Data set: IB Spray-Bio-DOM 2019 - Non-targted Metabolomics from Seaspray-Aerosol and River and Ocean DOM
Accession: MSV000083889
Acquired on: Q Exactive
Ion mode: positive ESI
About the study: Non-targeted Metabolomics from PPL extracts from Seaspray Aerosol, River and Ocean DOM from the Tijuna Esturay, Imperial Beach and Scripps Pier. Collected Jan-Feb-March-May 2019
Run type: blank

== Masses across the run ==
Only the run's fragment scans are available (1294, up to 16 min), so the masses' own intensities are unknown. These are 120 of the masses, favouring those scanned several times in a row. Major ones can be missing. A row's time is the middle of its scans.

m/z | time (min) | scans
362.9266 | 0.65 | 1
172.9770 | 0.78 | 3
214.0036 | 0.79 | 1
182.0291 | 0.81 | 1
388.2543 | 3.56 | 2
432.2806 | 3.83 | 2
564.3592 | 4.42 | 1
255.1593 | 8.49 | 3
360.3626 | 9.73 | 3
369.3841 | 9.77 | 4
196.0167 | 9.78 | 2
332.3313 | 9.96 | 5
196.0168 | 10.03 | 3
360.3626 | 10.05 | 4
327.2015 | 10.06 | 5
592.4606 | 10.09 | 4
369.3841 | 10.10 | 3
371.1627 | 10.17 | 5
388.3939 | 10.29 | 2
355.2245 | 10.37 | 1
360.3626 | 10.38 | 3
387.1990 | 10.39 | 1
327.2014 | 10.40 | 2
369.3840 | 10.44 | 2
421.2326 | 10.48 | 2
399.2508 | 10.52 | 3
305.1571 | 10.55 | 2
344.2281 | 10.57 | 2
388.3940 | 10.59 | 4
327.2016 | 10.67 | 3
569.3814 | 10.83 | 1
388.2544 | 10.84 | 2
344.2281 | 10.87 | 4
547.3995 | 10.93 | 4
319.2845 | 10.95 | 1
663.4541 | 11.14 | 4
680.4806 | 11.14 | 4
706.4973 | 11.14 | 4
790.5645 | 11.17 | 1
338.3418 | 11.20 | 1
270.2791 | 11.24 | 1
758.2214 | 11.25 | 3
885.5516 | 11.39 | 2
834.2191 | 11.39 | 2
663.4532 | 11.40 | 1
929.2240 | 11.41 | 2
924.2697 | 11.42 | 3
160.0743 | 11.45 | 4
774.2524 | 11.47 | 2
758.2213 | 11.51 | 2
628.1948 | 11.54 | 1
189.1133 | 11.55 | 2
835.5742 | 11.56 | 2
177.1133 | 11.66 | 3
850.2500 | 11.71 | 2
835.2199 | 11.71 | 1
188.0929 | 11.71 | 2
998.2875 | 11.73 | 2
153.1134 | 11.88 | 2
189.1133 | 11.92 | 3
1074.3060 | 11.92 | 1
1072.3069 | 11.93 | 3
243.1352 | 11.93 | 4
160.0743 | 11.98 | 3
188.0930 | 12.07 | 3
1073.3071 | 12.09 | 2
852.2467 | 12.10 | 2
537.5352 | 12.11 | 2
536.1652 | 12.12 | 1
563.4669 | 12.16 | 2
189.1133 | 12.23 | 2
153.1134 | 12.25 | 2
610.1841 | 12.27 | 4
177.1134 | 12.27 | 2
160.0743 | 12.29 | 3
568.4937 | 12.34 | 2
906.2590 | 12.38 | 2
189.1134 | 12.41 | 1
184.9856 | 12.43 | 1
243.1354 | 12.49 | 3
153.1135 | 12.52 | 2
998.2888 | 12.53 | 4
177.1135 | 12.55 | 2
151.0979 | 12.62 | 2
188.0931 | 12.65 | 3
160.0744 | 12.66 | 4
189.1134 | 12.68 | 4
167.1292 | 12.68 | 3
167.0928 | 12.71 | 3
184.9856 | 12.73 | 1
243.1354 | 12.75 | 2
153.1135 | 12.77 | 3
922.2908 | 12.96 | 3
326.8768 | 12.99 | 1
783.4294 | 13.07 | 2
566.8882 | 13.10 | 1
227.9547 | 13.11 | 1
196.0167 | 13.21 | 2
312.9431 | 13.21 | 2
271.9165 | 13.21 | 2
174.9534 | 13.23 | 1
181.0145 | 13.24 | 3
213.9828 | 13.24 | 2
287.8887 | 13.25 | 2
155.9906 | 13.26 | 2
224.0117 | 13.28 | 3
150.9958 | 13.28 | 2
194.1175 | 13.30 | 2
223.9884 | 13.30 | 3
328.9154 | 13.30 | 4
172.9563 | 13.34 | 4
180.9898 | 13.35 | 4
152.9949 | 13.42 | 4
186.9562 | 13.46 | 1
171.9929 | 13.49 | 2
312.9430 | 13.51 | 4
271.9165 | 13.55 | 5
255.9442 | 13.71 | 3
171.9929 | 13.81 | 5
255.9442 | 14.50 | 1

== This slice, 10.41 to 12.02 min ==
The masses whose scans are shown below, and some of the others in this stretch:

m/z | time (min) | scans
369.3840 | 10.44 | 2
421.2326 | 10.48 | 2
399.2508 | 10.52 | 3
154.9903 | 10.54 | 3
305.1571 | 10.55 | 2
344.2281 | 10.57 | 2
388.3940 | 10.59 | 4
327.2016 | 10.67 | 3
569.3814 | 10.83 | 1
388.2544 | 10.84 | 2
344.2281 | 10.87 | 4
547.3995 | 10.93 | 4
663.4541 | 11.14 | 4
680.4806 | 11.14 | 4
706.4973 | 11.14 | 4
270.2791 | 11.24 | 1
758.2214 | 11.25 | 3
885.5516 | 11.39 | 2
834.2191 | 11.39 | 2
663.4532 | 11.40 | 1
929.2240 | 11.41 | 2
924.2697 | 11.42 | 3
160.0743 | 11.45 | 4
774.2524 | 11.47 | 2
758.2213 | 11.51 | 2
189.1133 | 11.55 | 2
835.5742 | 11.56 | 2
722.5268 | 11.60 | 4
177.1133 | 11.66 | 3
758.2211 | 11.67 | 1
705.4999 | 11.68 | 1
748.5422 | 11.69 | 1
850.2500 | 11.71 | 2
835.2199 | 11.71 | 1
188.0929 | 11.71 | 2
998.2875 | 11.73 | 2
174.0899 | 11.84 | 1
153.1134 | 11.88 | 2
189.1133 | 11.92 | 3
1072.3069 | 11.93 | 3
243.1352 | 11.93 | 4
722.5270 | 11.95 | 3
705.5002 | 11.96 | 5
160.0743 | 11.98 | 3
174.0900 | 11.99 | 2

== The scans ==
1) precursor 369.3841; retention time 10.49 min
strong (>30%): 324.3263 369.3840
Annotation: Likely Stearamidopropyl dimethylamine, CCCCCCCCCCCCCCCCCC(=O)NCCCN(C)C or a close isomer (C23H48N2O, [M+H]+). Likely class: Fatty Acyls.
Peaks: 324.3263: C21H42NO+ loss of C2H7N | 369.3840: precursor

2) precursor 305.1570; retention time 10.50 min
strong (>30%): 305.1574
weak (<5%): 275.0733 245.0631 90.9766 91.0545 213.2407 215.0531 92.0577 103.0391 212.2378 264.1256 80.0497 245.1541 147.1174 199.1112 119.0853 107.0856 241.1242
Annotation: The ion is C12H26NaO7+. Another ion of the same compound would help confirm this.

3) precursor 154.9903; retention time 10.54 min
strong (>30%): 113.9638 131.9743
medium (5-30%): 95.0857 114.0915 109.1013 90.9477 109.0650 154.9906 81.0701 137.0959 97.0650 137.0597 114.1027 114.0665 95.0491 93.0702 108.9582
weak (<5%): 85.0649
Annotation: Probably not a sample metabolite as such: iron adduct ion, FeC4H7N2O+.

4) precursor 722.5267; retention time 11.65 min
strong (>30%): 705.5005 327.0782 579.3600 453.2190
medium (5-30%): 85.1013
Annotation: Tentative composition C45H73NO4P+.
Peaks: 85.1013: C6H13+ | 327.0782: C18H16O4P+ | 453.2190: C27H34O4P+ | 579.3600: C36H52O4P+ | 705.5005: C45H70O4P+ loss of NH3
Candidates for C45H69O4P [M+NH4]+, with the chance of each: tris(4-nonylphenyl) phosphate, CCCCCCCCCc1ccc(OP(=O)(Oc2ccc(CCCCCCCCC)cc2)Oc2ccc(CCCCCCCCC)cc2)cc1 20% | tris(2-nonylphenyl) phosphate, CCCCCCCCCc1ccccc1OP(=O)(Oc1ccccc1CCCCCCCCC)Oc1ccccc1CCCCCCCCC 5% | (3-nonylphenyl) bis(4-nonylphenyl) phosphate, CCCCCCCCCc1ccc(OP(=O)(Oc2ccc(CCCCCCCCC)cc2)Oc2cccc(CCCCCCCCC)c2)cc1 3% | CC(C)CCCCCCc1ccc(OP(=O)(Oc2ccc(CCCCCCC(C)C)cc2)Oc2ccc(CCCCCCC(C)C)cc2)cc1 (in silico) 3% | none of these 69%

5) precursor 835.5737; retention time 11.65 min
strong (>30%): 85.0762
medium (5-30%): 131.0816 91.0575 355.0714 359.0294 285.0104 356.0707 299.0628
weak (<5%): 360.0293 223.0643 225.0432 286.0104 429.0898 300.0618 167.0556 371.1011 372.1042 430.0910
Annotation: No annotation.

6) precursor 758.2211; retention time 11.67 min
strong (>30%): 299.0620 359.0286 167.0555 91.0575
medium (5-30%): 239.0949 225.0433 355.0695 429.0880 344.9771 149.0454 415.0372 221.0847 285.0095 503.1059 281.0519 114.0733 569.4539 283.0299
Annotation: Likely siloxane background ion.

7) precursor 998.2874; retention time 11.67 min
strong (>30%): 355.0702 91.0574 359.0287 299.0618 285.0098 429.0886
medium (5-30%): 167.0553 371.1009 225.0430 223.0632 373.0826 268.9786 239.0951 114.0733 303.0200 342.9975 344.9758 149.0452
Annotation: Likely siloxane background ion.

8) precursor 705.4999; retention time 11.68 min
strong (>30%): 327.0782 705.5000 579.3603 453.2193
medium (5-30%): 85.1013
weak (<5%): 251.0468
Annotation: Formula candidates: C45H70O4P+ 0.18.

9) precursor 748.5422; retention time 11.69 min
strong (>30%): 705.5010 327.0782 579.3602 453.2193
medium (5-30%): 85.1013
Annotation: Formula candidates: C47H75NO4P+ 0.11.

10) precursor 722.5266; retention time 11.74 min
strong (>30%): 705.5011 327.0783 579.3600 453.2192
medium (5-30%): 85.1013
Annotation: Tentative composition C45H73NO4P+.
Peaks: 85.1013: C6H13+ | 327.0783: C18H16O4P+ | 453.2192: C27H34O4P+ | 579.3600: C36H52O4P+ | 705.5011: C45H70O4P+ loss of NH3
Candidates for C45H69O4P [M+NH4]+, with the chance of each: tris(4-nonylphenyl) phosphate, CCCCCCCCCc1ccc(OP(=O)(Oc2ccc(CCCCCCCCC)cc2)Oc2ccc(CCCCCCCCC)cc2)cc1 20% | tris(2-nonylphenyl) phosphate, CCCCCCCCCc1ccccc1OP(=O)(Oc1ccccc1CCCCCCCCC)Oc1ccccc1CCCCCCCCC 5% | (3-nonylphenyl) bis(4-nonylphenyl) phosphate, CCCCCCCCCc1ccc(OP(=O)(Oc2ccc(CCCCCCCCC)cc2)Oc2cccc(CCCCCCCCC)c2)cc1 3% | CC(C)CCCCCCc1ccc(OP(=O)(Oc2ccc(CCCCCCC(C)C)cc2)Oc2ccc(CCCCCCC(C)C)cc2)cc1 (in silico) 3% | none of these 69%

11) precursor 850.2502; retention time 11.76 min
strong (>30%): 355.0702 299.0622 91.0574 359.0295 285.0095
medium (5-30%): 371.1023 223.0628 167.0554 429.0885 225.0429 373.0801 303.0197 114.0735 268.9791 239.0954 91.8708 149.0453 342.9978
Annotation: Likely siloxane background ion.

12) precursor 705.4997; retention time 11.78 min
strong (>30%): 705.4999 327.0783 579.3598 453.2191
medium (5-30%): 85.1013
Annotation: Tentative composition C45H70O4P+.
Peaks: 85.1013: C6H13+ | 327.0783: C18H16O4P+ | 453.2191: C27H34O4P+ | 579.3598: C36H52O4P+ | 705.4999: precursor
Candidates for C45H69O4P [M+H]+, with the chance of each: tris(2-nonylphenyl) phosphate, CCCCCCCCCc1ccccc1OP(=O)(Oc1ccccc1CCCCCCCCC)Oc1ccccc1CCCCCCCCC 9% | tris[2-(7-methyloctyl)phenyl] phosphate, CC(C)CCCCCCc1ccccc1OP(=O)(Oc1ccccc1CCCCCCC(C)C)Oc1ccccc1CCCCCCC(C)C 7% | tris(4-nonylphenyl) phosphate, CCCCCCCCCc1ccc(OP(=O)(Oc2ccc(CCCCCCCCC)cc2)Oc2ccc(CCCCCCCCC)cc2)cc1 7% | CCCCCCC(C)(C)c1ccc(OP(=O)(Oc2ccc(C(C)(C)CCCCCC)cc2)Oc2ccc(C(C)(C)CCCCCC)cc2)cc1 (in silico) 4% | none of these 73%

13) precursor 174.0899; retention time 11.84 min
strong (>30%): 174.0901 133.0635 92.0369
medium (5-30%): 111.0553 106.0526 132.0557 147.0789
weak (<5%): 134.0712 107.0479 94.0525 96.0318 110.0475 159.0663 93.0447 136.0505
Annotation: Unknown.

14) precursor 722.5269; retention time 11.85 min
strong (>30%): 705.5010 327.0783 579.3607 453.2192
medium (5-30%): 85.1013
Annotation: Tentative composition C45H73NO4P+.
Peaks: 85.1013: C6H13+ | 327.0783: C18H16O4P+ | 453.2192: C27H34O4P+ | 579.3607: C36H52O4P+ | 705.5010: C45H70O4P+ loss of NH3
Candidates for C45H69O4P [M+NH4]+, with the chance of each: tris(4-nonylphenyl) phosphate, CCCCCCCCCc1ccc(OP(=O)(Oc2ccc(CCCCCCCCC)cc2)Oc2ccc(CCCCCCCCC)cc2)cc1 20% | tris(2-nonylphenyl) phosphate, CCCCCCCCCc1ccccc1OP(=O)(Oc1ccccc1CCCCCCCCC)Oc1ccccc1CCCCCCCCC 5% | (3-nonylphenyl) bis(4-nonylphenyl) phosphate, CCCCCCCCCc1ccc(OP(=O)(Oc2ccc(CCCCCCCCC)cc2)Oc2cccc(CCCCCCCCC)c2)cc1 3% | CC(C)CCCCCCc1ccc(OP(=O)(Oc2ccc(CCCCCCC(C)C)cc2)Oc2ccc(CCCCCCC(C)C)cc2)cc1 (in silico) 3% | none of these 69%

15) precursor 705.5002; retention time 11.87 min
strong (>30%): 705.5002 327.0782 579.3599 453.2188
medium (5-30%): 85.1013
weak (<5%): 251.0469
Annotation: Tentative composition C45H70O4P+.
Peaks: 85.1013: C6H13+ | 327.0782: C18H16O4P+ | 453.2188: C27H34O4P+ | 579.3599: C36H52O4P+ | 705.5002: precursor
Candidates for C45H69O4P [M+H]+, with the chance of each: tris(2-nonylphenyl) phosphate, CCCCCCCCCc1ccccc1OP(=O)(Oc1ccccc1CCCCCCCCC)Oc1ccccc1CCCCCCCCC 9% | tris[2-(7-methyloctyl)phenyl] phosphate, CC(C)CCCCCCc1ccccc1OP(=O)(Oc1ccccc1CCCCCCC(C)C)Oc1ccccc1CCCCCCC(C)C 7% | tris(4-nonylphenyl) phosphate, CCCCCCCCCc1ccc(OP(=O)(Oc2ccc(CCCCCCCCC)cc2)Oc2ccc(CCCCCCCCC)cc2)cc1 7% | CCCCCCC(C)(C)c1ccc(OP(=O)(Oc2ccc(C(C)(C)CCCCCC)cc2)Oc2ccc(C(C)(C)CCCCCC)cc2)cc1 (in silico) 4% | none of these 73%

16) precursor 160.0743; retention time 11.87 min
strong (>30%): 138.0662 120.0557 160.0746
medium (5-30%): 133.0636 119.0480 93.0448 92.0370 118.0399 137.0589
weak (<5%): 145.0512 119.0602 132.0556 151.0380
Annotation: Losses from the precursor: HCN to 133.0636.

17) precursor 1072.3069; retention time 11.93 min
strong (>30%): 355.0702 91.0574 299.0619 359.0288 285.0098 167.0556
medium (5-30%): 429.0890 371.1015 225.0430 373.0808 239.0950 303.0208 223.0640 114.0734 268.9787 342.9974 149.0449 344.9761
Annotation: Likely siloxane background ion.

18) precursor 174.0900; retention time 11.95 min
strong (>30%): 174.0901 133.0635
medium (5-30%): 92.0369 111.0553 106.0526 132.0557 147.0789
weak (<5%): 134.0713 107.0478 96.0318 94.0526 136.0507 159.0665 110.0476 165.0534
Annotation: Unknown.

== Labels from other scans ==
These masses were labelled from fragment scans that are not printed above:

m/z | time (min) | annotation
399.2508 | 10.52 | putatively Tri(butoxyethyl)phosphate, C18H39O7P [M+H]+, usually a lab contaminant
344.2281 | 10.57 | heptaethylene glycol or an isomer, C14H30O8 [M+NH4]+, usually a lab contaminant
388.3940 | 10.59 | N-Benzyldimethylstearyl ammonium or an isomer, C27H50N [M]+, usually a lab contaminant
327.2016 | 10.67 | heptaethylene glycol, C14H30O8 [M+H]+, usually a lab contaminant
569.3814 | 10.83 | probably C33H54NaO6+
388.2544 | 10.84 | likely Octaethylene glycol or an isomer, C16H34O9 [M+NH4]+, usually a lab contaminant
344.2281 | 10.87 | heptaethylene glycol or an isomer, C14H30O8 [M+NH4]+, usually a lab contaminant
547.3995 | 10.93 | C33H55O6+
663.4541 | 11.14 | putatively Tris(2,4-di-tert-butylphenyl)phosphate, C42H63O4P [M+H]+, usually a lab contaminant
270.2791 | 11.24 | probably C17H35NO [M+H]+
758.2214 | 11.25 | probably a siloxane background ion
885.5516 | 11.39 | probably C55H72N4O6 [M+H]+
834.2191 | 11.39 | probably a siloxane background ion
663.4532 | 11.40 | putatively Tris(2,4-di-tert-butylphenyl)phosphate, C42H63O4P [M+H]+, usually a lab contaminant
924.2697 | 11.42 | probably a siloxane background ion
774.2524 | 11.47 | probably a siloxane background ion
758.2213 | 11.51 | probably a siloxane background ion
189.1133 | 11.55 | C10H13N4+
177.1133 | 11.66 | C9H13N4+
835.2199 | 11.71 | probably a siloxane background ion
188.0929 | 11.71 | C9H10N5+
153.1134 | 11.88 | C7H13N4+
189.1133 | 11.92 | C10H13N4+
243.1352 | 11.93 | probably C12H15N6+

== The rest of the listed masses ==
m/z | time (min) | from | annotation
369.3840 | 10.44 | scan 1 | likely Stearamidopropyl dimethylamine or an isomer, C23H48N2O [M+H]+, usually a lab contaminant
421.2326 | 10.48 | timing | probably [M+Na]+ of the molecule that gives 399.2508 (putatively Tri(butoxyethyl)phosphate), usually a lab contaminant
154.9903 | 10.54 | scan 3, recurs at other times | probably an iron adduct ion (perhaps background, or a peak's tail)
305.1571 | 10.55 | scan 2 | probably C12H26NaO7+
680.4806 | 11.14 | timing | probably [M+NH4]+ of the molecule that gives 663.4541 (putatively Tris(2,4-di-tert-butylphenyl)phosphate), usually a lab contaminant
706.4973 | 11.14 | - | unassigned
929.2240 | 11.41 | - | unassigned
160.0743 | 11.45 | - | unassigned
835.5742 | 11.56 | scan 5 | unassigned
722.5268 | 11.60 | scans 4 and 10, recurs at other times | tentatively C45H73NO4P+ (perhaps background, or a peak's tail)
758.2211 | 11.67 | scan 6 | probably a siloxane background ion
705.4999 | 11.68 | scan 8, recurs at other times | unassigned (perhaps background, or a peak's tail)
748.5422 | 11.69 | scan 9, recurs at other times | unassigned (perhaps background, or a peak's tail)
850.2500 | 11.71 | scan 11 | probably a siloxane background ion
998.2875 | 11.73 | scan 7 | probably a siloxane background ion
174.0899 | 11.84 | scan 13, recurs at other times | unassigned (perhaps background, or a peak's tail)
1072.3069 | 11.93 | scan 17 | probably a siloxane background ion
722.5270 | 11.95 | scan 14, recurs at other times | tentatively C45H73NO4P+ (perhaps background, or a peak's tail)
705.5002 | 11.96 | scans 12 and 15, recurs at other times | tentatively C45H70O4P+ (perhaps background, or a peak's tail)
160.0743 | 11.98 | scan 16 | unassigned
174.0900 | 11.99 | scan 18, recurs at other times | unassigned (perhaps background, or a peak's tail)

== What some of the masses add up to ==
- At 10.52 min, 2 masses probably come from one molecule, putatively Tri(butoxyethyl)phosphate (C18H39O7P), usually a lab contaminant: 399.2508 [M+H]+ and 421.2326 [M+Na]+.
- At 11.14 min, 2 masses probably come from one molecule, putatively Tris(2,4-di-tert-butylphenyl)phosphate (C42H63O4P), usually a lab contaminant: 663.4541 [M+H]+ and 680.4806 [M+NH4]+.